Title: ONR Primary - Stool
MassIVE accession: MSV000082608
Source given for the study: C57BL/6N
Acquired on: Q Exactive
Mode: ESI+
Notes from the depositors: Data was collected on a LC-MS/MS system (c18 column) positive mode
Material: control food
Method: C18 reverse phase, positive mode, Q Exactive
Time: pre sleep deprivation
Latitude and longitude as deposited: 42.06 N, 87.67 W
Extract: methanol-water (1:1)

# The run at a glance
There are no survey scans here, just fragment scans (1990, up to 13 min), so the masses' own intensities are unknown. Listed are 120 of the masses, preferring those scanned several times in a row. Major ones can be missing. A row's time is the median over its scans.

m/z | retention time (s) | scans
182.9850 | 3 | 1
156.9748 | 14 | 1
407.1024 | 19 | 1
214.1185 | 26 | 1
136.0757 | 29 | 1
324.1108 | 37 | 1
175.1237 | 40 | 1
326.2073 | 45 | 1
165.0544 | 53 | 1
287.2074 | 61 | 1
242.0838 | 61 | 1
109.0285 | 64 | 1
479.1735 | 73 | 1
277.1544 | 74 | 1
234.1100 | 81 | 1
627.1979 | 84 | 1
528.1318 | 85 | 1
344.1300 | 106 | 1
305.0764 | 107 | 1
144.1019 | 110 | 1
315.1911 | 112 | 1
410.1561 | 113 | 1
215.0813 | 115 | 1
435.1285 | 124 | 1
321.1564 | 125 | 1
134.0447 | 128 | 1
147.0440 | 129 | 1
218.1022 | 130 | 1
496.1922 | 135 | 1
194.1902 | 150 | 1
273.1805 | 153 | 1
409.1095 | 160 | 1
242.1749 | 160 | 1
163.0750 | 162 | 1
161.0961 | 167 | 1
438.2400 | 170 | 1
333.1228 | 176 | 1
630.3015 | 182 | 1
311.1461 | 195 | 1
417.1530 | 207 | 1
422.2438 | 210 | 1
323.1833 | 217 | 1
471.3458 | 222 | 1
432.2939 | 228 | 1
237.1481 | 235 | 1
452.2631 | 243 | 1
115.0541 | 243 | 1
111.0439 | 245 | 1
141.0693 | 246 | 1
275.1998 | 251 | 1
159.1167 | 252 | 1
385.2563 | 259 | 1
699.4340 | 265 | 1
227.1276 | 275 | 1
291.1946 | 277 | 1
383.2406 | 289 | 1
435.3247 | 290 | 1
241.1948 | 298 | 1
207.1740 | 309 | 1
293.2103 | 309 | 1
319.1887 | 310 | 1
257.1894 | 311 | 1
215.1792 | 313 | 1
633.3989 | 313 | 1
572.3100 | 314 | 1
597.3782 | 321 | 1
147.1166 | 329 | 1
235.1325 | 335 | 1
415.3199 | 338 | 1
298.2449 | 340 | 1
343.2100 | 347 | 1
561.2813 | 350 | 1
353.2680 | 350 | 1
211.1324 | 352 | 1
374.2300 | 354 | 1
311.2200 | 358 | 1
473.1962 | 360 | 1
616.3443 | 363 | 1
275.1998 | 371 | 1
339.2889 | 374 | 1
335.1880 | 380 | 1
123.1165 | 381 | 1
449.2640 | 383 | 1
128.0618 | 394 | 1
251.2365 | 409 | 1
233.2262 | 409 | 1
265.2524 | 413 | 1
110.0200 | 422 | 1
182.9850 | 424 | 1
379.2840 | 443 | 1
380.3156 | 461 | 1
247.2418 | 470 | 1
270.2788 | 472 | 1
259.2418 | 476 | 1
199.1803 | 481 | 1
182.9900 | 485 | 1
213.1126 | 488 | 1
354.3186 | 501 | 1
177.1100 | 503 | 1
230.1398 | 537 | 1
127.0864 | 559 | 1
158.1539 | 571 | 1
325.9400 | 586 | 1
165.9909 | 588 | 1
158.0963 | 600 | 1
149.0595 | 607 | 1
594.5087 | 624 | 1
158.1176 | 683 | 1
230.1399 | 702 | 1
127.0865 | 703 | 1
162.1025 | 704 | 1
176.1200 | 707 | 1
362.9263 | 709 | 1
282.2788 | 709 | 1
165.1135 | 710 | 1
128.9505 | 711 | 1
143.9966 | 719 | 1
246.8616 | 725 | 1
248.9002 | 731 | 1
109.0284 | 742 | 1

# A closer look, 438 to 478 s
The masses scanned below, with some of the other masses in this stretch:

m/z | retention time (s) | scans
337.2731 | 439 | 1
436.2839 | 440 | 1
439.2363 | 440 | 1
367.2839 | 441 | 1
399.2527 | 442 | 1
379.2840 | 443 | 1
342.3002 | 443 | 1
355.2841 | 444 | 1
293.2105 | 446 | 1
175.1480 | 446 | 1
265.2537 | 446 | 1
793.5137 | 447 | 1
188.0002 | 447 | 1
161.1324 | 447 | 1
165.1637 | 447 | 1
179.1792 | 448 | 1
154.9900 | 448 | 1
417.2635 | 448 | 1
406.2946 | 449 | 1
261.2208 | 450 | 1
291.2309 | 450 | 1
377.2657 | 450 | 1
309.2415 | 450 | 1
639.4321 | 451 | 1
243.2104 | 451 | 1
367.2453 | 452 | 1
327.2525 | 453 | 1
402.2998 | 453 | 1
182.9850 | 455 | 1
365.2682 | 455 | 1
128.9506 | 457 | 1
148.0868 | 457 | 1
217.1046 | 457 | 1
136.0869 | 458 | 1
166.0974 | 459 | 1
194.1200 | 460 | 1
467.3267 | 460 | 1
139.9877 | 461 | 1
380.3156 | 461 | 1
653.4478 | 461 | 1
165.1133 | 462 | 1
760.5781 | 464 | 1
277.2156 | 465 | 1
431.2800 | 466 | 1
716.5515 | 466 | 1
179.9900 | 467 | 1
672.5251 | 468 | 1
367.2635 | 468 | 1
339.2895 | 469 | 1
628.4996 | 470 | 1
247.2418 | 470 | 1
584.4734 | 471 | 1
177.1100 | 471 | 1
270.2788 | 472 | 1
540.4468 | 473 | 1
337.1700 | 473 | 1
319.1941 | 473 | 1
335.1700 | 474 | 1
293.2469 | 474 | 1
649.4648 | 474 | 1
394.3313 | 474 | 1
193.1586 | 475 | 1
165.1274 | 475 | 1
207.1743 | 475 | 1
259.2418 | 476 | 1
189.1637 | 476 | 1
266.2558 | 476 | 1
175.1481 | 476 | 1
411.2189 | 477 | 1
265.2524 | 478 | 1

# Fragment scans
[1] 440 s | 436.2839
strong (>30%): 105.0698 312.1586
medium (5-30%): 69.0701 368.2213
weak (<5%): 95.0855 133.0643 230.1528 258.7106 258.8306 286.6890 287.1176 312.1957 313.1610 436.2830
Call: C28H38NO3+; most likely C28H37NO3 as [M+H]+. No structure assigned.
Assigned peaks: 69.0701 C5H9+ | 105.0698 C8H9+ | 312.1586 C19H22NO3+ | 368.2213 C23H30NO3+ loss of C5H8 | 436.2830 C28H38NO3+ (precursor)

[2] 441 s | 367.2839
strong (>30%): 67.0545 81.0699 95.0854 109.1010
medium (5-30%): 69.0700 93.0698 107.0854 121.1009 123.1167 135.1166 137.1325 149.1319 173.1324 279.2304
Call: Ion formula C22H39O4+; adduct and structure open. Likely class: Fatty Acyls.
Assigned peaks: 67.0545 C5H7+ | 69.0700 C5H9+ | 81.0699 C6H9+ | 93.0698 C7H9+ | 95.0854 C7H11+ | 107.0854 C8H11+ | 109.1010 C8H13+ | 121.1009 C9H13+ | 123.1167 C9H15+ | 135.1166 C10H15+ | 137.1325 C10H17+ | 149.1319 C11H17+ | 173.1324 C13H17+ | 279.2304 C18H31O2+ loss of C4H8O2

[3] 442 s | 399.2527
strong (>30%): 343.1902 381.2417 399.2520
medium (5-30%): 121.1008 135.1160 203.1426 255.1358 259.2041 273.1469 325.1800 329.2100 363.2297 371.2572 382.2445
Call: Ion formula C25H35O4+; adduct and structure open.
Assigned peaks: 121.1008 C9H13+ | 135.1160 C10H15+ | 203.1426 C14H19O+ | 325.1800 C21H25O3+ loss of C4H10O | 329.2100 C21H29O3+ loss of C4H6O | 343.1902 C21H27O4+ loss of C4H8 | 371.2572 C24H35O3+ loss of CO | 381.2417 C25H33O3+ loss of H2O | 399.2520 C25H35O4+ (precursor)

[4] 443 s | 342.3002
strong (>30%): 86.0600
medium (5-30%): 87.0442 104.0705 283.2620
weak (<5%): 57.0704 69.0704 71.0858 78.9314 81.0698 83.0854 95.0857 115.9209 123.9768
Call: GABA-C16:0, C20H39NO3, [M+H]+, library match (level 2). SMILES CCCCCCCCCCCCCCCC(=O)NCCCC(=O)O Alternative with the same formula: N-Stearoylglycine.
Assigned peaks: 57.0704 C4H9+ | 69.0704 C5H9+ | 71.0858 C5H11+ | 81.0698 C6H9+ | 83.0854 C6H11+ | 86.0600 C4H8NO+ | 87.0442 C4H7O2+ | 95.0857 C7H11+ | 104.0705 C4H10NO2+

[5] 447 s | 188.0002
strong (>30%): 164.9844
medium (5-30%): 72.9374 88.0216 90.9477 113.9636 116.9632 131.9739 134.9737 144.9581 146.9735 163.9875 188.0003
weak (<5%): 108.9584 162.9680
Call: Reads as inorganic or metal-containing ion.

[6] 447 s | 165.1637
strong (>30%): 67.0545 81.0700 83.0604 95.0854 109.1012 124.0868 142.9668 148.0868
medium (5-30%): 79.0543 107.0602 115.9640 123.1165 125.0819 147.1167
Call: Ion formula C12H21+; adduct and structure open.
Assigned peaks: 67.0545 C5H7+ loss of C7H14 | 79.0543 C6H7+ loss of C6H14 | 81.0700 C6H9+ loss of C6H12 | 95.0854 C7H11+ loss of C5H10 | 109.1012 C8H13+ loss of C4H8 | 123.1165 C9H15+ loss of C3H6

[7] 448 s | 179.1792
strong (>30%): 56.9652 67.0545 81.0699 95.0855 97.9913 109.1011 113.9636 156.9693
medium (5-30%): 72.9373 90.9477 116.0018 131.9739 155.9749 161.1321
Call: Ion formula C13H23+; adduct and structure open.

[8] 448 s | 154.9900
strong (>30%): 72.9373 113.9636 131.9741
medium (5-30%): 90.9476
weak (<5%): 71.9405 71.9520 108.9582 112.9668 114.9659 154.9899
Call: Reads as inorganic or metal-containing ion.

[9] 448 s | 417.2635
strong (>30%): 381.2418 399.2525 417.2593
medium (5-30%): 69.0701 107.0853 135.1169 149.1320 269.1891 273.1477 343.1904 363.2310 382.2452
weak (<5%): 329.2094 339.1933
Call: Ion formula C25H37O5+; adduct and structure open.
Assigned peaks: 69.0701 C5H9+ | 107.0853 C8H11+ | 135.1169 C10H15+ | 149.1320 C11H17+ | 269.1891 C19H25O+ | 273.1477 C17H21O3+ | 329.2094 C21H29O3+ loss of C4H8O2 | 343.1904 C21H27O4+ loss of C4H10O | 363.2310 C25H31O2+ loss of 3 H2O | 381.2418 C25H33O3+ loss of 2 H2O | 399.2525 C25H35O4+ loss of H2O | 417.2593 C25H37O5+ (precursor)

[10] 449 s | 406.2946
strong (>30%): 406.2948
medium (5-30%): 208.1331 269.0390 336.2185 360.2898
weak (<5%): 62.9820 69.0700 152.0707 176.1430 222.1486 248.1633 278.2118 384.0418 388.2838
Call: Ion formula C24H40NO4+; adduct and structure open.
Assigned peaks: 69.0700 C5H9+ | 152.0707 C8H10NO2+ | 176.1430 C12H18N+ | 208.1331 C12H18NO2+ | 222.1486 C13H20NO2+ | 248.1633 C15H22NO2+ | 278.2118 C17H28NO2+ | 360.2898 C23H38NO2+ loss of CH2O2 | 388.2838 C24H38NO3+ loss of H2O | 406.2948 C24H40NO4+ (precursor)

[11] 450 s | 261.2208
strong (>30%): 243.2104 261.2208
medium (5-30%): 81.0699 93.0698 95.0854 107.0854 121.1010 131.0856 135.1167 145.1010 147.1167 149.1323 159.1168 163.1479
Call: Tentatively the lipid FA 18:3 (C18H30O2, [M+H-H2O]+).
Assigned peaks: 81.0699 C6H9+ | 93.0698 C7H9+ | 95.0854 C7H11+ | 107.0854 C8H11+ | 121.1010 C9H13+ | 131.0856 C10H11+ | 135.1167 C10H15+ | 145.1010 C11H13+ | 147.1167 C11H15+ | 149.1323 C11H17+ | 159.1168 C12H15+ | 163.1479 C12H19+ loss of C6H10O | 243.2104 C18H27+ loss of H2O | 261.2208 C18H29O+ (precursor)

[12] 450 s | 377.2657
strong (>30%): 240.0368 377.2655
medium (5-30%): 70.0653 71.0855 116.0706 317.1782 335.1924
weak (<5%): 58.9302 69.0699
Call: Low-mass fragments fit 116.0706 C5H10NO2+, 71.0855 C5H11+, 70.0653 C4H8N+, 69.0699 C5H9+. Often a marker: 70.0653 (proline immonium); isomers are possible.

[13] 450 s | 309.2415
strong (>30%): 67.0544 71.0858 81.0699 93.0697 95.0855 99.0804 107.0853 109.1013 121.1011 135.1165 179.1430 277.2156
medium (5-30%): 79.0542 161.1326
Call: Tentatively the lipid FA 18:3;O methyl ester (C19H32O3, [M+H]+).
Assigned peaks: 67.0544 C5H7+ | 71.0858 C5H11+ | 79.0542 C6H7+ | 81.0699 C6H9+ | 93.0697 C7H9+ | 95.0855 C7H11+ | 99.0804 C6H11O+ | 107.0853 C8H11+ | 109.1013 C8H13+ | 121.1011 C9H13+ | 135.1165 C10H15+ | 161.1326 C12H17+ | 179.1430 C12H19O+ | 277.2156 C18H29O2+ loss of CH4O

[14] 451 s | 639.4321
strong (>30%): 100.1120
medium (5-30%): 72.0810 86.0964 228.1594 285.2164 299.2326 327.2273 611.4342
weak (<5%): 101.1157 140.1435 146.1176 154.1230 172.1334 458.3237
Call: C33H59N4O8+; most likely C33H58N4O8 as [M+H]+. No structure assigned. Likely class: Peptidomimetics.
Assigned peaks: 72.0810 C4H10N+ | 86.0964 C5H12N+ | 100.1120 C6H14N+ | 172.1334 C9H18NO2+ | 228.1594 C12H22NO3+ | 285.2164 C15H29N2O3+ | 299.2326 C16H31N2O3+ | 327.2273 C17H31N2O4+

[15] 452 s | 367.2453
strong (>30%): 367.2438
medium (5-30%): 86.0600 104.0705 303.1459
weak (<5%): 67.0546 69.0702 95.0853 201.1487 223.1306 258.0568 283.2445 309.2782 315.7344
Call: Low-mass fragments fit 104.0705 C4H10NO2+, 95.0853 C7H11+, 86.0600 C4H8NO+, 69.0702 C5H9+, 67.0546 C5H7+.

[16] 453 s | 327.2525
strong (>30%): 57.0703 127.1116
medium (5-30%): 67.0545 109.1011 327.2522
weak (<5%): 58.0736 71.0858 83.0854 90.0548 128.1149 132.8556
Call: Tentative composition C19H35O4+.
Assigned peaks: 57.0703 C4H9+ | 67.0545 C5H7+ | 109.1011 C8H13+ | 127.1116 C8H15O+ | 327.2522 C19H35O4+ (precursor)

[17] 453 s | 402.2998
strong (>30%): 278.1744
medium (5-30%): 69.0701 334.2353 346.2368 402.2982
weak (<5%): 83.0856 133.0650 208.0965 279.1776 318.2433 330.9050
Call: C25H40NO3+; most likely C25H39NO3 as [M+H]+. No structure assigned.
Possible structures for C25H39NO3 [M+H]+ (probability): CCCCCC1=C(NCC(C)C)C(O)=C(CC=C(C)CCC=C(C)C)C(=O)C1=O 42% | CCCCCC1=C(NCCCC)C(O)=C(CC=C(C)CCC=C(C)C)C(=O)C1=O 25% | CCCCCc1cc(O)c(CC=C(C)CCC=C(C)C)c(O)c1C(=O)NC(C)C 5% | not listed 28%
Assigned peaks: 69.0701 C5H9+ | 278.1744 C16H24NO3+ | 346.2368 C21H32NO3+ loss of C4H8 | 402.2982 C25H40NO3+ (precursor)

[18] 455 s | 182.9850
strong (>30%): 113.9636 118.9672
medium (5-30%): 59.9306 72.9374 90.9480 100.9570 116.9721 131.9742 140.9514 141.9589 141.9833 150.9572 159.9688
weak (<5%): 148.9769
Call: Reads as inorganic or metal-containing ion.

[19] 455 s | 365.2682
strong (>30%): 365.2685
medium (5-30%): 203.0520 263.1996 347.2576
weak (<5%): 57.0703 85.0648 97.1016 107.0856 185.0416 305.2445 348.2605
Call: Ion formula C22H37O4+; adduct and structure open.
Possible structures for C22H36O4 [M+H]+ (probability): CC(C)CCC(=O)C1(C)C(O)=C(C(=O)CC(C)C)C(=O)C1CCC(C)C 9% | CC(C)CCC1=C(O)C(C)(CCC(C)C)C(=O)C(C(=O)CC(C)C)=C1O 5% | not listed 86%
Assigned peaks: 57.0703 C4H9+ | 85.0648 C5H9O+ | 97.1016 C7H13+ | 107.0856 C8H11+ | 263.1996 C17H27O2+ | 347.2576 C22H35O3+ loss of H2O | 365.2685 C22H37O4+ (precursor)

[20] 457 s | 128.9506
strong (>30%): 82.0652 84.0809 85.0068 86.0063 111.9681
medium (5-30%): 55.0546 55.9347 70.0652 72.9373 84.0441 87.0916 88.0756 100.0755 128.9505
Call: Reads as inorganic or metal-containing ion. This scan alone may not settle the call.

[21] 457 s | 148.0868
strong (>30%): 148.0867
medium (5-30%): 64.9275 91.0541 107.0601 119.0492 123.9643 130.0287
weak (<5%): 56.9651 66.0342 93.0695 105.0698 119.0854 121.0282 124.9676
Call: C8H10N3+; most likely C8H9N3 as [M+H]+. No structure assigned.

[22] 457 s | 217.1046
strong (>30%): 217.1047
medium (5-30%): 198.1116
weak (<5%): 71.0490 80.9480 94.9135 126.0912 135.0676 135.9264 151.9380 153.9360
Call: Reads as inorganic or metal-containing ion. This scan alone may not settle the call.

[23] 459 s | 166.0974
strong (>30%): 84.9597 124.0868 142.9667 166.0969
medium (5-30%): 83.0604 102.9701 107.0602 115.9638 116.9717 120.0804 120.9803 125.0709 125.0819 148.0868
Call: Tentative composition C8H12N3O+. Some main peaks are unassigned, so the spectrum may be mixed.

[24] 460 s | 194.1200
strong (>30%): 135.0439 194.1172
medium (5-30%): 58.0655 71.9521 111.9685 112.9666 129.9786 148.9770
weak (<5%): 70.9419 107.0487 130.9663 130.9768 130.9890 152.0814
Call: Low-mass fragments fit 58.0655 C3H8N+.

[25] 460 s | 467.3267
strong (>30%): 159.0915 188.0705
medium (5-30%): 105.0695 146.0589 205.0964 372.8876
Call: C29H43N2O3+; most likely C29H42N2O3 as [M+H]+. No structure assigned. Likely class: Carboxylic acids and derivatives.
Assigned peaks: 105.0695 C8H9+ | 159.0915 C10H11N2+ | 188.0705 C11H10NO2+ | 205.0964 C11H13N2O2+

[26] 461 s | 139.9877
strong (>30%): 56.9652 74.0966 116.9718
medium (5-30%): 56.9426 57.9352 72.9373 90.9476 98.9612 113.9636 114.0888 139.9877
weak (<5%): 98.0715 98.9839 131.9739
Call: Reads as inorganic or metal-containing ion.

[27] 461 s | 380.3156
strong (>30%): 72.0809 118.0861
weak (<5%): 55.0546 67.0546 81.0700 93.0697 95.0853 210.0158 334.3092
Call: C23H42NO3+; most likely C23H41NO3 as [M+H]+. No structure assigned. Likely class: Carboxylic acids and derivatives.
Assigned peaks: 67.0546 C5H7+ | 72.0809 C4H10N+ | 81.0700 C6H9+ | 95.0853 C7H11+ | 118.0861 C5H12NO2+ | 334.3092 C22H40NO+ loss of CH2O2

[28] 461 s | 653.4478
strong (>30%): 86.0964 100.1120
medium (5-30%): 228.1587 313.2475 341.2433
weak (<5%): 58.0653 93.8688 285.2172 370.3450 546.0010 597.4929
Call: Tentatively Sporidesmolide II, CCC(C)C1N=C(O)C(C(C)C)OC(=O)C(CC(C)C)N(C)C(=O)C(C(C)C)N=C(O)C(C(C)C)OC(=O)C(CC(C)C)N=C1O or a related isomer (C34H60N4O8, [M+H]+). Likely class: Peptidomimetics.
Assigned peaks: 86.0964 C5H12N+ | 100.1120 C6H14N+ | 228.1587 C12H22NO3+ | 285.2172 C15H29N2O3+ | 313.2475 C17H33N2O3+ | 341.2433 C18H33N2O4+

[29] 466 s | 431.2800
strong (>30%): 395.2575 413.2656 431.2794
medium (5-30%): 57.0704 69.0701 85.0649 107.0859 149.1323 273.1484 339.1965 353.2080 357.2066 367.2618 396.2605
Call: Low-mass fragments fit 149.1323 C11H17+, 107.0859 C8H11+, 85.0649 C5H9O+, 69.0701 C5H9+, 57.0704 C4H9+.

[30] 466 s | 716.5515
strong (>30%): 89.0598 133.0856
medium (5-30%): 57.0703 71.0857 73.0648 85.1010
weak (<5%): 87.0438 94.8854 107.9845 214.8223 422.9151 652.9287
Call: Tentatively CCCCCCCCCCCCCCOCCOCCOCCOCCOCCOCCOCCOCCOCCOCCOCCO or a related isomer (C36H74O12, [M+NH4]+). Likely class: Organooxygen compounds.
Assigned peaks: 57.0703 C4H9+ | 71.0857 C5H11+ | 73.0648 C4H9O+ | 85.1010 C6H13+ | 87.0438 C4H7O2+ | 89.0598 C4H9O2+ | 133.0856 C6H13O3+

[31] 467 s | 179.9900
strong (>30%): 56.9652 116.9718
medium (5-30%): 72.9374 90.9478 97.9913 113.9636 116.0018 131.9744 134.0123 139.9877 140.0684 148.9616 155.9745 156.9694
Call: Reads as inorganic or metal-containing ion.

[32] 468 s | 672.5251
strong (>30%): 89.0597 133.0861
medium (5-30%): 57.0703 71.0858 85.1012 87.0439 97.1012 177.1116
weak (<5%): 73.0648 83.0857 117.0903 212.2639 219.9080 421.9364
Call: Tentatively CCCCCCCCCCCCCCOCCOCCOCCOCCOCCOCCOCCOCCOCCOCCO or a related isomer (C34H70O11, [M+NH4]+). Likely class: Organooxygen compounds.
Assigned peaks: 57.0703 C4H9+ | 71.0858 C5H11+ | 73.0648 C4H9O+ | 83.0857 C6H11+ | 85.1012 C6H13+ | 87.0439 C4H7O2+ | 89.0597 C4H9O2+ | 97.1012 C7H13+ | 117.0903 C6H13O2+ | 133.0861 C6H13O3+ | 177.1116 C8H17O4+

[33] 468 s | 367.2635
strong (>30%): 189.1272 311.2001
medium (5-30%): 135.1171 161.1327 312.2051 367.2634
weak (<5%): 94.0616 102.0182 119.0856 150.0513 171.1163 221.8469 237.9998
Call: Tentative composition C25H35O2+.
Assigned peaks: 135.1171 C10H15+ | 161.1327 C12H17+ | 189.1272 C13H17O+ | 311.2001 C21H27O2+ loss of C4H8 | 367.2634 C25H35O2+ (precursor)

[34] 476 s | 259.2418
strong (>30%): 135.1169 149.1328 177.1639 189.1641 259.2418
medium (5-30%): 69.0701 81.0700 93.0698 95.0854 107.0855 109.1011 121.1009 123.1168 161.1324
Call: Ion formula C19H31+; adduct and structure open.
Assigned peaks: 69.0701 C5H9+ | 81.0700 C6H9+ | 93.0698 C7H9+ | 95.0854 C7H11+ | 107.0855 C8H11+ | 109.1011 C8H13+ | 121.1009 C9H13+ | 123.1168 C9H15+ | 135.1169 C10H15+ | 149.1328 C11H17+ | 161.1324 C12H17+ loss of C7H14 | 177.1639 C13H21+ loss of C6H10 | 189.1641 C14H21+ loss of C5H10 | 259.2418 C19H31+ (precursor)

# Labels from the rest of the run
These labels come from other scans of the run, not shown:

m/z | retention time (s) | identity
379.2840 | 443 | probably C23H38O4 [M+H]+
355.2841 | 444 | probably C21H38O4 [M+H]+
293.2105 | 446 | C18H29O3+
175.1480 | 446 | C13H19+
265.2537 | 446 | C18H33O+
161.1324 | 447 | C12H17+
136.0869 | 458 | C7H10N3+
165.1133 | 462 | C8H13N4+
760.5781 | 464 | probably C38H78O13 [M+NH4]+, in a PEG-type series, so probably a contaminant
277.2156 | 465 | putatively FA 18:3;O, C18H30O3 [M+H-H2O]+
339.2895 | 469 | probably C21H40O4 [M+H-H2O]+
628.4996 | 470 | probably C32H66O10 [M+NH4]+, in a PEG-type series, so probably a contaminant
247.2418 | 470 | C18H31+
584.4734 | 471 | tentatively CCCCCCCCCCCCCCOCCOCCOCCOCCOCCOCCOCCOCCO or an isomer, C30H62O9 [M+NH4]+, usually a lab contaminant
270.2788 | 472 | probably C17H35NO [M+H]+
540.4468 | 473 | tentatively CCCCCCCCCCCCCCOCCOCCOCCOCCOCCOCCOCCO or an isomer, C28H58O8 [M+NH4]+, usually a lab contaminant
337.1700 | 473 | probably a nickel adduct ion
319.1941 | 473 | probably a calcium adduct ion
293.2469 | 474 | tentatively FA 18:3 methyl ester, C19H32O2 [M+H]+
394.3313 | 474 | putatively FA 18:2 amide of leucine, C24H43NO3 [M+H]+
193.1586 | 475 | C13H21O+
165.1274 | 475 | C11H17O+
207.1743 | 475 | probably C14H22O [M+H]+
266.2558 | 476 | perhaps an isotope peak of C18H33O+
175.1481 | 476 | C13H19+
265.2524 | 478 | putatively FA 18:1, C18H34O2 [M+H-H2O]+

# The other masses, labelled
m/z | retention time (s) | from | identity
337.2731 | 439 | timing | probably [M+H-H2O]+ of the molecule that gives 355.2841 (C21H38O4)
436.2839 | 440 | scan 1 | probably C28H37NO3 [M+H]+
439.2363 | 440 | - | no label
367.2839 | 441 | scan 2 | C22H39O4+
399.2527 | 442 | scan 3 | C25H35O4+
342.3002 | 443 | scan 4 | putatively GABA-C16:0 or an isomer, C20H39NO3 [M+H]+
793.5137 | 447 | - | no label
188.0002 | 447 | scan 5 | probably an inorganic or metal-containing ion
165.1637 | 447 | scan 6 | C12H21+
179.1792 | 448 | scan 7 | probably C13H23+
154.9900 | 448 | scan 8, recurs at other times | probably an inorganic or metal-containing ion (perhaps background, or a peak's tail)
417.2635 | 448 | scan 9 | C25H37O5+
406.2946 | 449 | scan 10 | C24H40NO4+
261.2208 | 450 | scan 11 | tentatively FA 18:3, C18H30O2 [M+H-H2O]+
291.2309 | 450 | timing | probably [M+H-H2O]+ of the molecule that gives 309.2415 (tentatively FA 18:3;O methyl ester)
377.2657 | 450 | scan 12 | no label
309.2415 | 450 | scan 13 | tentatively FA 18:3;O methyl ester, C19H32O3 [M+H]+
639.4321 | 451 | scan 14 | probably C33H58N4O8 [M+H]+
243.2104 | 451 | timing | probably [M+H-2H2O]+ of the molecule that gives 261.2208 (tentatively FA 18:3)
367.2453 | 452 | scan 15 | no label
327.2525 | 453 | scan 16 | tentatively C19H35O4+
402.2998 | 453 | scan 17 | probably C25H39NO3 [M+H]+
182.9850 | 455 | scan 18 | probably an inorganic or metal-containing ion
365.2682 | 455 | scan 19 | C22H37O4+
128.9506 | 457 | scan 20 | probably an inorganic or metal-containing ion
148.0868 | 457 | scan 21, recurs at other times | probably C8H9N3 [M+H]+ (perhaps background, or a peak's tail)
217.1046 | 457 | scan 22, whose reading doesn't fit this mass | no label
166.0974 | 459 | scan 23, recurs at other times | tentatively C8H12N3O+ (the spectrum may be mixed) (perhaps background, or a peak's tail)
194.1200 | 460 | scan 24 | no label
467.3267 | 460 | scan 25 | probably C29H42N2O3 [M+H]+
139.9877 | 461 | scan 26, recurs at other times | probably an inorganic or metal-containing ion (perhaps background, or a peak's tail)
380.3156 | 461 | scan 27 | probably C23H41NO3 [M+H]+
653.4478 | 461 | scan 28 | tentatively Sporidesmolide II or an isomer, C34H60N4O8 [M+H]+
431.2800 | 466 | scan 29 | no label
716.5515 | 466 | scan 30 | tentatively CCCCCCCCCCCCCCOCCOCCOCCOCCOCCOCCOCCOCCOCCOCCOCCO or an isomer, C36H74O12 [M+NH4]+, usually a lab contaminant
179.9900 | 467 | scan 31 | probably an inorganic or metal-containing ion
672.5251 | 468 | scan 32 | tentatively CCCCCCCCCCCCCCOCCOCCOCCOCCOCCOCCOCCOCCOCCOCCO or an isomer, C34H70O11 [M+NH4]+, usually a lab contaminant
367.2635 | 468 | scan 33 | tentatively C25H35O2+
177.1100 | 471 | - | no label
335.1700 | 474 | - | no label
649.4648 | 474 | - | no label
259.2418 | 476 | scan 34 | C19H31+
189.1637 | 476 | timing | probably [M+H-H2O]+ of the molecule that gives 207.1743 (C14H22O)
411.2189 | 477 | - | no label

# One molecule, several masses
- At 444 s, 2 masses probably come from one molecule, C21H38O4: 355.2841 [M+H]+ and 337.2731 [M+H-H2O]+.
- At 450 s, 2 masses probably come from one molecule, tentatively FA 18:3 (C18H30O2): 261.2208 [M+H-H2O]+ and 243.2104 [M+H-2H2O]+.
- At 450 s, 2 masses probably come from one molecule, tentatively FA 18:3;O methyl ester (C19H32O3): 309.2415 [M+H]+ and 291.2309 [M+H-H2O]+.
- At 475 s, 2 masses probably come from one molecule, C14H22O: 207.1743 [M+H]+ and 189.1637 [M+H-H2O]+.